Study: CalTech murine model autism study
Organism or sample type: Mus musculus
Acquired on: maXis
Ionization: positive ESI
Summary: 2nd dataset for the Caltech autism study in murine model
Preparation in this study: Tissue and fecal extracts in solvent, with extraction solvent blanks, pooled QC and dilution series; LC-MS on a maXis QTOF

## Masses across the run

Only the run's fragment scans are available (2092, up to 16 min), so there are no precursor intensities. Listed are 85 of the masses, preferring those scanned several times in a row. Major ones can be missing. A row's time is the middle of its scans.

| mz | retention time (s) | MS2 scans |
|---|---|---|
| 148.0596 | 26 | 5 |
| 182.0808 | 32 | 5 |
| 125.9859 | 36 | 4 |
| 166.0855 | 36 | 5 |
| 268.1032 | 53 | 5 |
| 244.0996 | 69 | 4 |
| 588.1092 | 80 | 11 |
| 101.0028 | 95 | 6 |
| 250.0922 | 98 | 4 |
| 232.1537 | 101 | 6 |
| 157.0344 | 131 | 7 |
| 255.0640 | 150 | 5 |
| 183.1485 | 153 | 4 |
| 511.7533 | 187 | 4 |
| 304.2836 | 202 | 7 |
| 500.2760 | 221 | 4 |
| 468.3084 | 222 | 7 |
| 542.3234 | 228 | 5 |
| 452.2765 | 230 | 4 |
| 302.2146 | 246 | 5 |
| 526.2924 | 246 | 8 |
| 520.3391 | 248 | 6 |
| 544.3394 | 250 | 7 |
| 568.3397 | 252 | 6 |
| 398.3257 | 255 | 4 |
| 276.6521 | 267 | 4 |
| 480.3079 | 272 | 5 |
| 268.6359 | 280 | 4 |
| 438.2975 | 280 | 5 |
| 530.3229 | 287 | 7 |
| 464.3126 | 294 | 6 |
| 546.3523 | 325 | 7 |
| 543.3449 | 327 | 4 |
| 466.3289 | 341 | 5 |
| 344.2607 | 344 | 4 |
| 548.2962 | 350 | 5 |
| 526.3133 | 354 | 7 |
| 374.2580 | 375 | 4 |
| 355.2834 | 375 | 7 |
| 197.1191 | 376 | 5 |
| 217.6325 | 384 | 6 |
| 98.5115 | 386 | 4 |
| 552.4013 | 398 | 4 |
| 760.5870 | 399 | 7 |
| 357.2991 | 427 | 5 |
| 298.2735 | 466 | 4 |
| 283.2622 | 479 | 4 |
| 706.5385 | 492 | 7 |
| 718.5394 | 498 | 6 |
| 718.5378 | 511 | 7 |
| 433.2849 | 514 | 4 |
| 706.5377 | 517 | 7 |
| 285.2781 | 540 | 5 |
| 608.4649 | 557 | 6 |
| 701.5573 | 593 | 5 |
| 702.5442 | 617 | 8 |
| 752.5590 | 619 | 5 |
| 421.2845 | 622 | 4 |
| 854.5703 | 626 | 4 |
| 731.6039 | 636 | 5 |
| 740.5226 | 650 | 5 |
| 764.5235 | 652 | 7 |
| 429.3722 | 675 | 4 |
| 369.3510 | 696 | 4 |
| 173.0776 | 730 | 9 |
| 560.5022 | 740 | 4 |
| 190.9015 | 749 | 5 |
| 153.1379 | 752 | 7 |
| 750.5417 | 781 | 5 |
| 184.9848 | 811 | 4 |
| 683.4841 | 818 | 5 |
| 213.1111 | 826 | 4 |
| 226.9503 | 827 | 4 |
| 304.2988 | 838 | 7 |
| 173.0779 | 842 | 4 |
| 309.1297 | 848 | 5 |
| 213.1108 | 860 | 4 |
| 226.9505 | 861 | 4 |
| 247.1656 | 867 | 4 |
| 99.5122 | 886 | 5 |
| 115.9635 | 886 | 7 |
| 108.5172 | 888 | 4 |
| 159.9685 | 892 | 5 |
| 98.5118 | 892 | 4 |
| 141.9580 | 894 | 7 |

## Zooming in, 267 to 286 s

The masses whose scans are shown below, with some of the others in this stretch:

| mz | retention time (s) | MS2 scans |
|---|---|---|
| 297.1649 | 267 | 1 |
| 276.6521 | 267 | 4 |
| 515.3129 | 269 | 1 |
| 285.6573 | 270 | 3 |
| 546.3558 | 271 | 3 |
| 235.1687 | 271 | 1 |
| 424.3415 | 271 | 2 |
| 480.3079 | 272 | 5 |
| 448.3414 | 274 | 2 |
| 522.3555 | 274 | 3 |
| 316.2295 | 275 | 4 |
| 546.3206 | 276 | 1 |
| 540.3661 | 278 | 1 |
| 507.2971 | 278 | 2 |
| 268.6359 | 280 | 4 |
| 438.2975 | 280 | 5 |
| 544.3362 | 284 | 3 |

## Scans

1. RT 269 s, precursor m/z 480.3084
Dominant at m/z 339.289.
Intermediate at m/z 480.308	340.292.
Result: lysophosphatidylethanolamine; LPE 18:1; C23H46NO7P; [M+H]+.
Fragment ions: m/z 339.289 C21H39O3+ | m/z 480.308 C23H47NO7P+ (precursor)

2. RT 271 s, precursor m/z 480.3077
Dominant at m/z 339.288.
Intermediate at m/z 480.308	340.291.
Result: Fragments are those of a lysophosphatidylethanolamine. Mass fits LPE 18:1, C23H46NO7P, as [M+H]+.
Fragment ions: m/z 339.288 C21H39O3+ | m/z 480.308 C23H47NO7P+ (precursor)

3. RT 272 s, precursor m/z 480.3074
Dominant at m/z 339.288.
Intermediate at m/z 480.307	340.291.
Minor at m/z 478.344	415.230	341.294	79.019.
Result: [M+H]+ of LPE 18:1, C23H46NO7P (rule-based lipid annotation).
Fragment ions: m/z 339.288 C21H39O3+ | m/z 480.307 C23H47NO7P+ (precursor)

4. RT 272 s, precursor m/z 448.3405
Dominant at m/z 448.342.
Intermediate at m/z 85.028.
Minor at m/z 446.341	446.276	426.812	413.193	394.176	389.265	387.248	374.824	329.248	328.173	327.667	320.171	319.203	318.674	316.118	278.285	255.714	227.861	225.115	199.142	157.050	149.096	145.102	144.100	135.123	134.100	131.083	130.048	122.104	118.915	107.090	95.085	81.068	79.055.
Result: CAR 20:4, C27H45NO4, [M+H]+; acylcarnitine by its class-specific fragments.
Fragment ions: m/z 85.028 C4H5O2+ | m/z 95.085 C7H11+ | m/z 149.096 C10H13O+ | m/z 157.050 C7H9O4+ | m/z 448.342 C27H46NO4+ (precursor)

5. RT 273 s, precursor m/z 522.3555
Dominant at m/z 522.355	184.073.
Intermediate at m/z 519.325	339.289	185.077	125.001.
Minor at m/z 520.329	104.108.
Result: Ion formula C26H53NO7P+; adduct and structure open. Estimated probability 0.98. Likely class: Glycerophospholipids. A better scan would help confirm this.
Fragment ions: m/z 184.073 C5H15NO4P+ | m/z 339.289 C21H39O3+ | m/z 522.355 C26H53NO7P+ (precursor)

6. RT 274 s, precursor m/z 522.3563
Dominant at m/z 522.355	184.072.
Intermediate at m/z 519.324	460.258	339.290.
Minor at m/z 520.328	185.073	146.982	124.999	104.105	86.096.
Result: Ion formula C26H53NO7P+; adduct and structure open. Estimated probability 0.97. Likely class: Glycerophospholipids. A better scan would help confirm this.
Fragment ions: m/z 184.072 C5H15NO4P+ | m/z 339.290 C24H37N+• | m/z 522.355 C26H53NO7P+ (precursor)

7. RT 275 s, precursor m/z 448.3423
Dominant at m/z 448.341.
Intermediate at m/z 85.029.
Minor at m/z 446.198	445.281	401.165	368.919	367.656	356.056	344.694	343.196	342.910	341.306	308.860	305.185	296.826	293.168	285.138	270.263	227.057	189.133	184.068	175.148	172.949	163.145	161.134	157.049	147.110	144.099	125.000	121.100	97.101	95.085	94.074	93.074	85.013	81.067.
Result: Best ion formula, uncertain: C27H46NO4+.

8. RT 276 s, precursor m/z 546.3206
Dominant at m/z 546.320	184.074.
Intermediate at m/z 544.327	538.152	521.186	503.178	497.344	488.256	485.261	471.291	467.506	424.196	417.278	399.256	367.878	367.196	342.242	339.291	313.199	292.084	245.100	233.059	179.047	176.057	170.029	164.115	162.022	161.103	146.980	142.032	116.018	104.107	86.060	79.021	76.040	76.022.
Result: Neutral losses: C5H7NO3 to 417.278. By mass alone: 104.107 C5H14NO+, 86.060 C4H8NO+. Possible markers: 104.107 (choline). No formula scored well. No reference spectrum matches.

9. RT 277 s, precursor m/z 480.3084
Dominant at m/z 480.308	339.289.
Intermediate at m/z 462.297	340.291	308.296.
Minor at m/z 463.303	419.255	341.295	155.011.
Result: Lipid: LPE 18:1 (C23H46NO7P, [M+H]+).
Fragment ions: m/z 339.289 C21H39O3+ | m/z 419.255 C21H40O6P+ (C2H7NO lost) | m/z 462.297 C23H45NO6P+ (H2O lost) | m/z 480.308 C23H47NO7P+ (precursor)

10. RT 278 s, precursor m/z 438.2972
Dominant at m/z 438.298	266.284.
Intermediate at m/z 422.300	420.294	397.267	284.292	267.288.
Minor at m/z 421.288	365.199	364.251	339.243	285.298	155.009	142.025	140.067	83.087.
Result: Tentatively the lipid LPE O-16:1 (C21H44NO6P, [M+H]+). A better scan would help confirm this. Estimated probability 0.52.
Fragment ions: m/z 142.025 C2H9NO4P+ | m/z 155.009 C3H8O5P+ | m/z 266.284 C18H36N+ | m/z 438.298 C21H45NO6P+ (precursor)

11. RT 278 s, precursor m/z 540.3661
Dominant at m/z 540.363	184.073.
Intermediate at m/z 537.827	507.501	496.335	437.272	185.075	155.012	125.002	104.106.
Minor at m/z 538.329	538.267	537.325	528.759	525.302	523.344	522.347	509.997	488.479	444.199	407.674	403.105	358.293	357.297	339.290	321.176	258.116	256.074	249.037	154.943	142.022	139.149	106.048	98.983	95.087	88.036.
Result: Best ion formula, uncertain: C26H55NO8P+. Estimated probability 0.62.
Fragment ions: m/z 98.983 H4O4P+ | m/z 104.106 C5H14NO+ | m/z 184.073 C5H15NO4P+ | m/z 339.290 C21H39O3+ | m/z 357.297 C21H41O4+ | m/z 358.293 C20H40NO4+ | m/z 540.363 C26H55NO8P+ (precursor)

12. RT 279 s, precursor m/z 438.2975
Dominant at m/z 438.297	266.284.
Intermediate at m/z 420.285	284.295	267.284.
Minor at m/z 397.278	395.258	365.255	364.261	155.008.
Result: Likely formula C21H44NO6P ([M+H]+, ion C21H45NO6P+). Estimated probability 0.96.
Fragment ions: m/z 266.284 C18H36N+ | m/z 284.295 C18H38NO+ | m/z 364.261 C18H39NO4P+ (C3H6O2 lost) | m/z 420.285 C21H43NO5P+ (H2O lost) | m/z 438.297 C21H45NO6P+ (precursor)

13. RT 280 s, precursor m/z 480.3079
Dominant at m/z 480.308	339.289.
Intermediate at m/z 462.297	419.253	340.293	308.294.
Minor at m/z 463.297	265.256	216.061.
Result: Level 3: LPE 18:1 | C23H46NO7P | [M+H]+.
Fragment ions: m/z 308.294 C20H38NO+ | m/z 339.289 C21H39O3+ | m/z 419.253 C21H40O6P+ (C2H7NO lost) | m/z 462.297 C23H45NO6P+ (H2O lost) | m/z 480.308 C23H47NO7P+ (precursor)

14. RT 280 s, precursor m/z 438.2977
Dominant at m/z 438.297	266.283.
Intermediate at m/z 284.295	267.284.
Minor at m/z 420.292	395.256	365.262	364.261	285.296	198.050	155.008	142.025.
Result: Likely formula C21H44NO6P ([M+H]+, ion C21H45NO6P+). Estimated probability 0.96. Likely class: Glycerophospholipids.
Fragment ions: m/z 266.283 C18H36N+ | m/z 284.295 C18H38NO+ | m/z 364.261 C18H39NO4P+ (C3H6O2 lost) | m/z 395.256 C19H40O6P+ (C2H5N lost) | m/z 438.297 C21H45NO6P+ (precursor)

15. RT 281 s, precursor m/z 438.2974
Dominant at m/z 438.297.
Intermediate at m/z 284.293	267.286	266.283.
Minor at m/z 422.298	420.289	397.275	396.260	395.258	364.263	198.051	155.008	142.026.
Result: Tentatively the lipid LPE O-16:1 (C21H44NO6P, [M+H]+). A better scan would help confirm this. Estimated probability 0.69.
Fragment ions: m/z 142.026 C2H9NO4P+ | m/z 198.051 C5H13NO5P+ | m/z 266.283 C18H36N+ | m/z 284.293 C18H38NO+ | m/z 438.297 C21H45NO6P+ (precursor)

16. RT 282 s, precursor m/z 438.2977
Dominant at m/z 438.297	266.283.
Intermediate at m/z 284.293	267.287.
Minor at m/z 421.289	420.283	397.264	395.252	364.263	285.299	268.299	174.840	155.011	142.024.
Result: Tentatively the lipid LPE O-16:1 (C21H44NO6P, [M+H]+). A better scan would help confirm this. Estimated probability 0.69.
Fragment ions: m/z 266.283 C18H36N+ | m/z 284.293 C18H38NO+ | m/z 395.252 C19H40O6P+ (C2H5N lost) | m/z 420.283 C21H43NO5P+ (H2O lost) | m/z 438.297 C21H45NO6P+ (precursor)

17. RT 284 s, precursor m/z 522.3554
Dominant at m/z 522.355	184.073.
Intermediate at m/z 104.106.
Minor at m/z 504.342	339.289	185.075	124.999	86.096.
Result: Lipid: LPC 18:1 (C26H52NO7P, [M+H]+).
Fragment ions: m/z 104.106 C5H14NO+ | m/z 124.999 C2H6O4P+ | m/z 184.073 C5H15NO4P+ | m/z 339.289 C21H39O3+ | m/z 504.342 C26H51NO6P+ (H2O lost) | m/z 522.355 C26H53NO7P+ (precursor)

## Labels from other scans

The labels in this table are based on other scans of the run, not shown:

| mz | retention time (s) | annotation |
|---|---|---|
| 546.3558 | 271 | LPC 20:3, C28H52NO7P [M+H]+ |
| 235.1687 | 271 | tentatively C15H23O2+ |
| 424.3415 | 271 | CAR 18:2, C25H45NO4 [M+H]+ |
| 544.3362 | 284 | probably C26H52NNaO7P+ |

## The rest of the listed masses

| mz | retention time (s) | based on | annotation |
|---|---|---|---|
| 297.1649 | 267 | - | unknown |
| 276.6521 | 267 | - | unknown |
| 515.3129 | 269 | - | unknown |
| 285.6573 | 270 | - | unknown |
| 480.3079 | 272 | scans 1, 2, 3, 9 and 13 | LPE 18:1, C23H46NO7P [M+H]+ |
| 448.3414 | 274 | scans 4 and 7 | CAR 20:4, C27H45NO4 [M+H]+ |
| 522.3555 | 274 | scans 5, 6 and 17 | LPC 18:1, C26H52NO7P [M+H]+ |
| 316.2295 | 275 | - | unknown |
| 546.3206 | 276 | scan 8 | unknown |
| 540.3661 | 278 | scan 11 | tentatively C26H55NO8P+ |
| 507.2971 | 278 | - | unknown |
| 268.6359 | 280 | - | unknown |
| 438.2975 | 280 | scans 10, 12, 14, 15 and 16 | tentatively LPE O-16:1, C21H44NO6P [M+H]+ |